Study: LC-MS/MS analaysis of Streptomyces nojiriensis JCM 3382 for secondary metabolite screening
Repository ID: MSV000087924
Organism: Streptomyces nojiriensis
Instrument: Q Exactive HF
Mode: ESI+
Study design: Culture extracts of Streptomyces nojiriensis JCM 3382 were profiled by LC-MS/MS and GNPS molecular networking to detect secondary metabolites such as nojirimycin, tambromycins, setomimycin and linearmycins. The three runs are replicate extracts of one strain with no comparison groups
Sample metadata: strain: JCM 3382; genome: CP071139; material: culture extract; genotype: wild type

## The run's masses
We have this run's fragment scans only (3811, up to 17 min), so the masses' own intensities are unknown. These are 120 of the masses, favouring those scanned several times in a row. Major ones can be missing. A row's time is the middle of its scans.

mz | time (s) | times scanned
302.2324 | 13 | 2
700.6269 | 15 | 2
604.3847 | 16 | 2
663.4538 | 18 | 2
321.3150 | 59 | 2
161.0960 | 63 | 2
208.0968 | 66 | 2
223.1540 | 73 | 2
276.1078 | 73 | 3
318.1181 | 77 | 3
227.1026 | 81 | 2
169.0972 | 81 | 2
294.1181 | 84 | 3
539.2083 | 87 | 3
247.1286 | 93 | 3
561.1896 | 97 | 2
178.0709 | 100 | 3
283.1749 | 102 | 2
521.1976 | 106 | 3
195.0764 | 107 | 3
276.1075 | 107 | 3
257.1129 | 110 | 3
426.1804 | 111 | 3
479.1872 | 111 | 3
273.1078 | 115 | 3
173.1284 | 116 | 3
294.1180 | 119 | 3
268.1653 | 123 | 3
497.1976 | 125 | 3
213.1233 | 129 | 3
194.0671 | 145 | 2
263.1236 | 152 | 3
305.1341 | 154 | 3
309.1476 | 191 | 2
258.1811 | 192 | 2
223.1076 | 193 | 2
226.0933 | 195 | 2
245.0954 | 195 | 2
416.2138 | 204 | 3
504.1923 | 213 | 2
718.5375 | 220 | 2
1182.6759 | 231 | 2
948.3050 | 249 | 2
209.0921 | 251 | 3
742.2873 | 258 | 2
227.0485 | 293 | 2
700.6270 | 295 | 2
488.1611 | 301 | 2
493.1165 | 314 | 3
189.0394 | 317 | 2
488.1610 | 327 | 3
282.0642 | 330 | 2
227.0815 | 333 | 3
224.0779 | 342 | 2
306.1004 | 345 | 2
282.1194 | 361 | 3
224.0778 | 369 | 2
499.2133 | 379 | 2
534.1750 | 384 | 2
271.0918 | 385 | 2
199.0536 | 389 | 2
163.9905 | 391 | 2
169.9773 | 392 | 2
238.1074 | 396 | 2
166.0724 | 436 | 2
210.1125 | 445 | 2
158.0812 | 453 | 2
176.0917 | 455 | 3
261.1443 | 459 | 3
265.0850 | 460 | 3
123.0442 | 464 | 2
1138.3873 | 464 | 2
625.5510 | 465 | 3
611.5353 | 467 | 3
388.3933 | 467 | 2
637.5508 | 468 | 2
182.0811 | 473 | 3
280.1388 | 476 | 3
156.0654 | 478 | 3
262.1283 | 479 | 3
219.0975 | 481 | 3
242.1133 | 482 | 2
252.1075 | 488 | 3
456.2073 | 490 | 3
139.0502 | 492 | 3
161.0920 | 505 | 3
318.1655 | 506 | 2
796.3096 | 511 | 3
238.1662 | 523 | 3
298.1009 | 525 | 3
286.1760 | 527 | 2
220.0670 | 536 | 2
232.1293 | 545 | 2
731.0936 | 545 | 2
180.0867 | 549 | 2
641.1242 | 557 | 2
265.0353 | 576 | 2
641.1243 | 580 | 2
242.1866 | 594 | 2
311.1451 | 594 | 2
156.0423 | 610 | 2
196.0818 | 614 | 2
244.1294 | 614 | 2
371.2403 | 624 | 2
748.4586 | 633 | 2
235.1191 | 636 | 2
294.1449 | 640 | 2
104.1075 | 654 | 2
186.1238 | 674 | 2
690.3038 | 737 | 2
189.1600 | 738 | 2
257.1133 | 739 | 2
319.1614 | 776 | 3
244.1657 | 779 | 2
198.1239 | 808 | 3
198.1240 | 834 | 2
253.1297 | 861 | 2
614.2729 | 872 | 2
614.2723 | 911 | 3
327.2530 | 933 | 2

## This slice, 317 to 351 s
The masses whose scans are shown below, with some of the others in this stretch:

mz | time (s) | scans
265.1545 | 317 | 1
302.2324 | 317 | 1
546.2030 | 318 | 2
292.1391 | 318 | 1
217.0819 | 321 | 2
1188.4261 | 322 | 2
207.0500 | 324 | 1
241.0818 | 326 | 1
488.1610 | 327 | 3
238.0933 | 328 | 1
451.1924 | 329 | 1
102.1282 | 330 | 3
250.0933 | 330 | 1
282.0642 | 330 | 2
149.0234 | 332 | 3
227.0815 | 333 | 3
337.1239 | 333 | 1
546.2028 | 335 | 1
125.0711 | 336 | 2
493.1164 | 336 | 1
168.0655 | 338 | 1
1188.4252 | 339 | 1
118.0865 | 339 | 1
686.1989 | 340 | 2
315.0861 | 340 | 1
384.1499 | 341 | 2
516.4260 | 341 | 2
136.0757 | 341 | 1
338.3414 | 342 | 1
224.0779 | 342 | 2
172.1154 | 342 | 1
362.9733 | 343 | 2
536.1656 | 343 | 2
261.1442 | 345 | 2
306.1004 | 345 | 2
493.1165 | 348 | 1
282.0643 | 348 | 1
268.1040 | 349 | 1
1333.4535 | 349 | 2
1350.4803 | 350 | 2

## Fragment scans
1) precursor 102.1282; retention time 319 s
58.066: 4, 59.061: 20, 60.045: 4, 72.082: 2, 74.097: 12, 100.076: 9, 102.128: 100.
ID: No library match. No formula scored well. Mass differences fit C2H4 to 74.097.

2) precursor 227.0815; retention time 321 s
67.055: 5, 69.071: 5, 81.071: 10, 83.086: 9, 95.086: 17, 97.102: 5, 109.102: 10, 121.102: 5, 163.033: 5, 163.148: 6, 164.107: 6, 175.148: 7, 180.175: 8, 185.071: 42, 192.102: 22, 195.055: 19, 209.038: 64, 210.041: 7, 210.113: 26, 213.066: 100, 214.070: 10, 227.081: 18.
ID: C13H11N2O2+; most likely C13H10N2O2 as [M+H]+. No structure assigned.
Annotated peaks:
- 227.081 precursor
- 213.066 C12H9N2O2+ loss of CH2
- 195.055 C12H7N2O+ loss of CH4O
- 185.071 C11H9N2O+ loss of C2H2O
- 67.055 C5H7+
Ranked candidates for C13H10N2O2 [M+H]+:
- 0.16 COC(=O)c1nccc2c1[nH]c1ccccc12
- 0.09 COC(=O)c1cc2c3ccccc3nc-2c[nH]1 (in silico)
- 0.75 something else

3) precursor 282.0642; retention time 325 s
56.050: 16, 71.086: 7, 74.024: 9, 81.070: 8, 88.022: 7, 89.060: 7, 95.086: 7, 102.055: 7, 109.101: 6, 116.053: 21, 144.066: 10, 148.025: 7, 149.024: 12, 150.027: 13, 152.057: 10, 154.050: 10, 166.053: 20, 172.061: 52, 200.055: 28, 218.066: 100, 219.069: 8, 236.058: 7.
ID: C9H16NO7S+; most likely C9H15NO7S as [M+H]+. No structure assigned. Class: Carboxylic acids and derivatives.
Annotated peaks:
- 218.066 C8H12NO6+ loss of CH4OS
- 200.055 C8H10NO5+
- 172.061 C7H10NO4+
- 166.053 C5H12NO3S+
- 154.050 C7H8NO3+
- 149.024 C8H5O3+
- 148.025 C4H6NO5+
- 144.066 C6H10NO3+
- 116.053 C5H10NS+
- 109.101 C8H13+
- 102.055 C4H8NO2+
- 95.086 C7H11+
- 89.060 C4H9O2+
- 88.022 C3H6NS+
- 81.070 C6H9+
- 74.024 C2H4NO2+
- 71.086 C5H11+
- 56.050 C3H6N+
Ranked candidates for C9H15NO7S [M+H]+:
- 0.07 C[S+]([O-])CCC(NC(=O)C(O)CC(=O)O)C(=O)O (in silico)
- 0.03 CS(=O)CCC(NC(=O)CC(O)C(=O)O)C(=O)O (in silico)
- 0.90 something else

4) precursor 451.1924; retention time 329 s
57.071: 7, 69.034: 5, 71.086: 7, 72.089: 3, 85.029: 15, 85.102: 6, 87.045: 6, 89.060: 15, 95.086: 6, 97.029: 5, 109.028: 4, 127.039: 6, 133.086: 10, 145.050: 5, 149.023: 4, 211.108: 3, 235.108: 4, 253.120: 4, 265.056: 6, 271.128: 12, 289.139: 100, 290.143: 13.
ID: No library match. No formula scored well. Mass differences fit C6H10O5 to 289.139. Low-mass fragments fit 133.086 C6H13O3+, 127.039 C6H7O3+, 95.086 C7H11+, 89.060 C4H9O2+, 87.045 C4H7O2+, 85.102 C6H13+, 85.029 C4H5O2+.

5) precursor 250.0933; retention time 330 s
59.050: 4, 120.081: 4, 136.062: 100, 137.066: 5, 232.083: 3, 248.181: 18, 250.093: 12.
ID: Composition C10H12N5O3+; not identified further.
Annotated peaks:
- 250.093 precursor
- 136.062 C5H6N5+
- 120.081 C8H10N+

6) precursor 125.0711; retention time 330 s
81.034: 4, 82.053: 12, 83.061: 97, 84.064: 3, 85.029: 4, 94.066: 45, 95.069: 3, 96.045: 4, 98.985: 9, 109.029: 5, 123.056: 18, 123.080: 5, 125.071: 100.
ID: C6H9N2O+; most likely C6H8N2O as [M+H]+. No structure assigned.
Annotated peaks:
- 125.071 precursor
- 83.061 C4H7N2+ loss of C2H2O
- 81.034 C5H5O+ loss of CH4N2

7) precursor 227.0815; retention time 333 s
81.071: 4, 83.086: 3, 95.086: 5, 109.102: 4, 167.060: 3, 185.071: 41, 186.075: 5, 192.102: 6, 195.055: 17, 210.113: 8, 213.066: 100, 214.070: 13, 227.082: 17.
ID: C13H11N2O2+; most likely C13H10N2O2 as [M+H]+. No structure assigned.
Annotated peaks:
- 227.082 precursor
- 213.066 C12H9N2O2+ loss of CH2
- 195.055 C12H7N2O+ loss of CH4O
- 185.071 C11H9N2O+ loss of C2H2O
Ranked candidates for C13H10N2O2 [M+H]+:
- 0.16 COC(=O)c1nccc2c1[nH]c1ccccc12
- 0.09 COC(=O)c1cc2c3ccccc3nc-2c[nH]1 (in silico)
- 0.75 something else

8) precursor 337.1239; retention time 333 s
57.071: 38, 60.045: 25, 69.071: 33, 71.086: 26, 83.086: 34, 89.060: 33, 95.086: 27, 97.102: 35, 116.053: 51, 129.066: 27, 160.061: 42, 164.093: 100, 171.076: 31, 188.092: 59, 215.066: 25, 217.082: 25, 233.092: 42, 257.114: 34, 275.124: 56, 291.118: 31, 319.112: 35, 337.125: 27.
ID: C12H21N2O9+; most likely C12H20N2O9 as [M+H]+. No structure assigned.
Annotated peaks:
- 337.125 precursor
- 275.124 C11H19N2O6+ loss of CH2O3
- 257.114 C11H17N2O5+ loss of CH4O4
- 217.082 C8H13N2O5+
- 215.066 C8H11N2O5+
- 188.092 C8H14NO4+
- 171.076 C7H11N2O3+
- 164.093 C6H14NO4+
- 160.061 C6H10NO4+
- 129.066 C5H9N2O2+
- 97.102 C7H13+
- 95.086 C7H11+
- 89.060 C4H9O2+
- 83.086 C6H11+
- 71.086 C5H11+
- 69.071 C5H9+
- 60.045 C2H6NO+
- 57.071 C4H9+

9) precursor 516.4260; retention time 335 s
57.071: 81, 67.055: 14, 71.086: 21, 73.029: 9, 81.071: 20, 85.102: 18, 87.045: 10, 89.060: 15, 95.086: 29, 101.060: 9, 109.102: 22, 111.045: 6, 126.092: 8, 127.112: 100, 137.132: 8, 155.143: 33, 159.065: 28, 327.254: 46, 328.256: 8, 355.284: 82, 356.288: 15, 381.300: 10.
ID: C29H58NO6+; most likely C29H54O6 as [M+NH4]+. No structure assigned. Class: Glycerolipids.
Annotated peaks:
- 327.254 C19H35O4+
- 159.065 C7H11O4+
- 155.143 C10H19O+
- 137.132 C10H17+
- 127.112 C8H15O+
- 111.045 C6H7O2+
- 109.102 C8H13+
- 101.060 C5H9O2+
- 95.086 C7H11+
- 87.045 C4H7O2+
- 85.102 C6H13+
- 81.071 C6H9+
- 73.029 C3H5O2+
- 71.086 C5H11+
- 67.055 C5H7+
- 57.071 C4H9+

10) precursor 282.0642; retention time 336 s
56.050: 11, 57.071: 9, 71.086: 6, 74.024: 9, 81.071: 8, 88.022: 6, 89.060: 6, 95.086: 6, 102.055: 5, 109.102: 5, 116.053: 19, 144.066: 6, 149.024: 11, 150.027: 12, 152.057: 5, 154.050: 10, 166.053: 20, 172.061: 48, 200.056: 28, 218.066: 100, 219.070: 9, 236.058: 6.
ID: C9H16NO7S+; most likely C9H15NO7S as [M+H]+. No structure assigned. Class: Carboxylic acids and derivatives.
Annotated peaks:
- 218.066 C8H12NO6+ loss of CH4OS
- 200.056 C8H10NO5+
- 172.061 C7H10NO4+
- 166.053 C5H12NO3S+
- 154.050 C7H8NO3+
- 152.057 C4H10NO5+
- 149.024 C8H5O3+
- 144.066 C6H10NO3+
- 116.053 C5H10NS+
- 109.102 C8H13+
- 102.055 C4H8NO2+
- 95.086 C7H11+
- 89.060 C4H9O2+
- 88.022 C3H6NS+
- 81.071 C6H9+
- 74.024 C2H4NO2+
- 71.086 C5H11+
- 57.071 C4H9+
- 56.050 C3H6N+
Ranked candidates for C9H15NO7S [M+H]+:
- 0.07 C[S+]([O-])CCC(NC(=O)C(O)CC(=O)O)C(=O)O (in silico)
- 0.03 CS(=O)CCC(NC(=O)CC(O)C(=O)O)C(=O)O (in silico)
- 0.90 something else

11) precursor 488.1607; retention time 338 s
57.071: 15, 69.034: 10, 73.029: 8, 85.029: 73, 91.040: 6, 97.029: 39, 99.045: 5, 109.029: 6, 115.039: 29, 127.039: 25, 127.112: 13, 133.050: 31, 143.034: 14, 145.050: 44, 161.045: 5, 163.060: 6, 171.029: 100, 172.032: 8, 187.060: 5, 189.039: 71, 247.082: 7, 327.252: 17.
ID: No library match. No formula scored well. Low-mass fragments fit 127.112 C8H15O+, 127.039 C6H7O3+, 115.039 C5H7O3+, 109.029 C6H5O2+, 99.045 C5H7O2+, 97.029 C5H5O2+, 91.040 C3H7O3+, 85.029 C4H5O2+.

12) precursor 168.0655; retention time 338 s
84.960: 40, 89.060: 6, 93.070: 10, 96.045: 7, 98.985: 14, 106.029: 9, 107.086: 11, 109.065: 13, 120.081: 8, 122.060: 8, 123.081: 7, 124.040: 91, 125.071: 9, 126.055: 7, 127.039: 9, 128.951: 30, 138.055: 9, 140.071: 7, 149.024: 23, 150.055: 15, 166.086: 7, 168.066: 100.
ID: Composition C8H10NO3+; not identified further.
Annotated peaks:
- 168.066 precursor
- 150.055 C8H8NO2+ loss of H2O
- 140.071 C7H10NO2+ loss of CO
- 138.055 C7H8NO2+ loss of CH2O
- 127.039 C6H7O3+ loss of C2H3N
- 126.055 C6H8NO2+ loss of C2H2O
- 124.040 C6H6NO2+ loss of C2H4O
- 122.060 C7H8NO+ loss of CH2O2
- 109.065 C7H9O+ loss of CHNO2
- 106.029 C6H4NO+ loss of C2H6O2
- 96.045 C5H6NO+ loss of C3H4O2
- 93.070 C7H9+ loss of CHNO3

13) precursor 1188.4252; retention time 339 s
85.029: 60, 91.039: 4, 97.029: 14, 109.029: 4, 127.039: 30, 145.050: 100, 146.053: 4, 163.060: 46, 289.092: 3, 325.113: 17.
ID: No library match. No formula scored well. Low-mass fragments fit 127.039 C6H7O3+, 97.029 C5H5O2+, 85.029 C4H5O2+.

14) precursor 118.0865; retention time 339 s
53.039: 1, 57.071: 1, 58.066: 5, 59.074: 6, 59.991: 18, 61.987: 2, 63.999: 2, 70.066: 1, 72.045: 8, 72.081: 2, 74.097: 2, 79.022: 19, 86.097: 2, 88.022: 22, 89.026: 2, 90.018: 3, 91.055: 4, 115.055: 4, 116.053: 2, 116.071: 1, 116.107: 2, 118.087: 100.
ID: Ion formula probably C5H12NO2+.

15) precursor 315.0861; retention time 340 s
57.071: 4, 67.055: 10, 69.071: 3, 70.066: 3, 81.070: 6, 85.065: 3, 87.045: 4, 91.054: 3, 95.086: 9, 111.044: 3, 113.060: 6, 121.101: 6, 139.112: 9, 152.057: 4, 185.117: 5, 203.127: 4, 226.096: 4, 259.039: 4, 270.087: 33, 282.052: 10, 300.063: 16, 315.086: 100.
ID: C17H15O6+; most likely C17H14O6 as [M+H]+. No structure assigned.

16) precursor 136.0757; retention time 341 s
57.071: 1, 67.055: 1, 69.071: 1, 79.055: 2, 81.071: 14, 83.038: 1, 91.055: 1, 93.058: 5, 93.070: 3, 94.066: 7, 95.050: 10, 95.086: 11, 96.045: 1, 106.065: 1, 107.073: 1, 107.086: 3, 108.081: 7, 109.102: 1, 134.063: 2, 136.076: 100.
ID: Composition C8H10NO+; not identified further.
Annotated peaks:
- 136.076 precursor
- 108.081 C7H10N+ loss of CO
- 106.065 C7H8N+ loss of CH2O
- 95.050 C6H7O+ loss of C2H3N
- 94.066 C6H8N+ loss of C2H2O
- 93.070 C7H9+ loss of HNCO
- 93.058 C6H7N+•
- 91.055 C7H7+ loss of CH3NO
- 81.071 C6H9+ loss of C2HNO
- 79.055 C6H7+ loss of C2H3NO
- 69.071 C5H9+ loss of C3HNO
- 67.055 C5H7+ loss of C3H3NO

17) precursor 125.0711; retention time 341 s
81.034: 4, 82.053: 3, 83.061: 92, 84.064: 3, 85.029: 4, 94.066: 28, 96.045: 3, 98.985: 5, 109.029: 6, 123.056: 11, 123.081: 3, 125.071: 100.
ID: C6H9N2O+; most likely C6H8N2O as [M+H]+. No structure assigned.
Annotated peaks:
- 125.071 precursor
- 83.061 C4H7N2+ loss of C2H2O
- 81.034 C5H5O+ loss of CH4N2

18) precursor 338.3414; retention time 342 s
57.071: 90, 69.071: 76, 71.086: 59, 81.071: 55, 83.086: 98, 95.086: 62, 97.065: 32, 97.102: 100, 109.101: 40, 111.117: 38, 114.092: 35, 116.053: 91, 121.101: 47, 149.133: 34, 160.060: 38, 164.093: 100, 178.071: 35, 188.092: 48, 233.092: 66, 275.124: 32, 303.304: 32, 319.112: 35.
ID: Ion formula probably C22H44NO+.
Annotated peaks:
- 149.133 C11H17+
- 121.101 C9H13+
- 114.092 C6H12NO+
- 111.117 C8H15+
- 109.101 C8H13+
- 97.102 C7H13+
- 97.065 C6H9O+
- 95.086 C7H11+
- 83.086 C6H11+
- 81.071 C6H9+
- 71.086 C5H11+
- 69.071 C5H9+
- 57.071 C4H9+

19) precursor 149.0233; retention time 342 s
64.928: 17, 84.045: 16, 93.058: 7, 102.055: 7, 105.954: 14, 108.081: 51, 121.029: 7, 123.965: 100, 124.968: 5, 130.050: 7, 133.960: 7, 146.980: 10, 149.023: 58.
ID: Composition C8H5O3+; not identified further. Possibly formed in the source. Much of the strong signal is not assigned to this ion.

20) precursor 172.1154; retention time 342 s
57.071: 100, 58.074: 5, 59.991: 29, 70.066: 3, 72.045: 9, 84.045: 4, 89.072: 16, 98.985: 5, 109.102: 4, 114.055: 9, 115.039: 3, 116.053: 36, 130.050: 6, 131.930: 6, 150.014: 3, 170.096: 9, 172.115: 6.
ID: C9H18NS+; most likely C9H17NS as [M+H]+. No structure assigned.
Annotated peaks:
- 172.115 precursor
- 116.053 C5H10NS+ loss of C4H8
- 109.102 C8H13+ loss of CH5NS
- 59.991 CH2NS+
- 57.071 C4H9+
Ranked candidates for C9H17NS [M+H]+:
- 0.15 CC(C)CCCCCN=C=S (in silico)
- 0.09 1-isothiocyanato-2,4,4-trimethylpentane, CC(CN=C=S)CC(C)(C)C
- 0.07 2-isothiocyanato-2,4,4-trimethylpentane, CC(C)(C)CC(C)(C)N=C=S
- 0.69 something else

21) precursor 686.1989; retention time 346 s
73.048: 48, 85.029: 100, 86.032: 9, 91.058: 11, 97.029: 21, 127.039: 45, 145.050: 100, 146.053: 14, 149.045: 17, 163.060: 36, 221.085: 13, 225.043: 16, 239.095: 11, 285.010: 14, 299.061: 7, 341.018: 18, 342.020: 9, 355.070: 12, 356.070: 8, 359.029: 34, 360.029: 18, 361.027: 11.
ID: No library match. No formula scored well. Low-mass fragments fit 149.045 C5H9O5+, 127.039 C6H7O3+, 97.029 C5H5O2+, 85.029 C4H5O2+.

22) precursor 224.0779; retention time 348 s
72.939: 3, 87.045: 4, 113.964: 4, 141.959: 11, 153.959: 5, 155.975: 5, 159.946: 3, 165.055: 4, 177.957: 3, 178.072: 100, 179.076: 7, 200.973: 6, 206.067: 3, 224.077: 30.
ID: Tentatively 2-[(6-oxo-1,7-dihydropurin-2-yl)amino]propanoic acid, CC(Nc1nc2nc[nH]c2c(=O)[nH]1)C(=O)O (C8H9N5O3, [M+H]+). A better scan would help confirm this.
Annotated peaks:
- 224.077 precursor
- 178.072 C7H8N5O+ loss of CH2O2
Ranked candidates for C8H9N5O3 [M+H]+:
- 0.52 2-[(6-oxo-1,7-dihydropurin-2-yl)amino]propanoic acid, CC(Nc1nc2nc[nH]c2c(=O)[nH]1)C(=O)O
- 0.48 something else

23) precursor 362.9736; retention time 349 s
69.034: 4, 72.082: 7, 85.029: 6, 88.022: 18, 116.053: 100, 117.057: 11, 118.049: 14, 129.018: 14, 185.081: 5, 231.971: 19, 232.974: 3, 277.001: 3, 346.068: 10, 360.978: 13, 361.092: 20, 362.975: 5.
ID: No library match. No formula scored well. Low-mass fragments fit 129.018 C5H5O4+, 85.029 C4H5O2+.

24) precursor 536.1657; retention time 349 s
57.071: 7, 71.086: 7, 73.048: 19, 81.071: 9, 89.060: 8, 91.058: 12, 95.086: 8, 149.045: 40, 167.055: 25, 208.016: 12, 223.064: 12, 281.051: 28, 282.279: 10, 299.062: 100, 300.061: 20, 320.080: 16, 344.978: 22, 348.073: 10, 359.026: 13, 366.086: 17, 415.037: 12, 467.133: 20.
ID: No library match. No formula scored well. Low-mass fragments fit 149.045 C5H9O5+, 95.086 C7H11+, 89.060 C4H9O2+.

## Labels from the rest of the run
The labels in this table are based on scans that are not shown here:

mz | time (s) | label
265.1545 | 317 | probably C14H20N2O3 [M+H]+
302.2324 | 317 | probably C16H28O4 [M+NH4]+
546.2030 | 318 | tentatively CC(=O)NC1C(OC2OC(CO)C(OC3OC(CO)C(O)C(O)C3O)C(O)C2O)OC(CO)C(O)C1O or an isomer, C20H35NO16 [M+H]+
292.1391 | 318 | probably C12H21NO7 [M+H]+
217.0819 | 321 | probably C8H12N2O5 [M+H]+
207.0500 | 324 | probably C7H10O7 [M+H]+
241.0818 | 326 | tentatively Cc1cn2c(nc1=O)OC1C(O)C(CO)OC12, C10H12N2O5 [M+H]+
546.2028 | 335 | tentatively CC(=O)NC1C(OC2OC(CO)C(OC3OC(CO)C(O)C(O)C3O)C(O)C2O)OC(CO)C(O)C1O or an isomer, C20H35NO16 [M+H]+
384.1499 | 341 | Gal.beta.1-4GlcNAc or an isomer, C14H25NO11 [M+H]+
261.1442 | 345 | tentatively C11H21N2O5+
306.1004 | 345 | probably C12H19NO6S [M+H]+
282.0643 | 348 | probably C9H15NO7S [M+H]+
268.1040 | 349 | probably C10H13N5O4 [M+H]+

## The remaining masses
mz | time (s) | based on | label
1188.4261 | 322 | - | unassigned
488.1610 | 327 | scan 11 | unassigned
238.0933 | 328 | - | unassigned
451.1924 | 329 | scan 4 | unassigned
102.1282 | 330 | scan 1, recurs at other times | unassigned (perhaps background, or a peak's tail)
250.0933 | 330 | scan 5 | C10H12N5O3+
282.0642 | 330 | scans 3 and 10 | probably C9H15NO7S [M+H]+
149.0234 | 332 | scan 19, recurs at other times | probably C8H5O3+ (the spectrum may be mixed) (perhaps background, or a peak's tail)
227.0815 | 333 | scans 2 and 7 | probably C13H10N2O2 [M+H]+
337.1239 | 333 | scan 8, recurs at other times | probably C12H20N2O9 [M+H]+ (perhaps background, or a peak's tail)
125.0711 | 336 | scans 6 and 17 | probably C6H8N2O [M+H]+
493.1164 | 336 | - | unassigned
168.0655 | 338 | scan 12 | C8H10NO3+
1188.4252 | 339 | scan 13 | unassigned
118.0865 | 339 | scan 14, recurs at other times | tentatively C5H12NO2+ (perhaps background, or a peak's tail)
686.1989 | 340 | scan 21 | unassigned
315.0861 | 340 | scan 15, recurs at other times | probably C17H14O6 [M+H]+ (perhaps background, or a peak's tail)
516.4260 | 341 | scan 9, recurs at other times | probably C29H54O6 [M+NH4]+ (perhaps background, or a peak's tail)
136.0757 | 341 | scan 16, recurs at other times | C8H10NO+ (perhaps background, or a peak's tail)
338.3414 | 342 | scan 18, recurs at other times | tentatively C22H44NO+ (perhaps background, or a peak's tail)
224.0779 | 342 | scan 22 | tentatively 2-[(6-oxo-1,7-dihydropurin-2-yl)amino]propanoic acid, C8H9N5O3 [M+H]+
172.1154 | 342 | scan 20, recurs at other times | probably C9H17NS [M+H]+ (perhaps background, or a peak's tail)
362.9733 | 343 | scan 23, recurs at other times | unassigned (perhaps background, or a peak's tail)
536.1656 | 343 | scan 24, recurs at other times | unassigned (perhaps background, or a peak's tail)
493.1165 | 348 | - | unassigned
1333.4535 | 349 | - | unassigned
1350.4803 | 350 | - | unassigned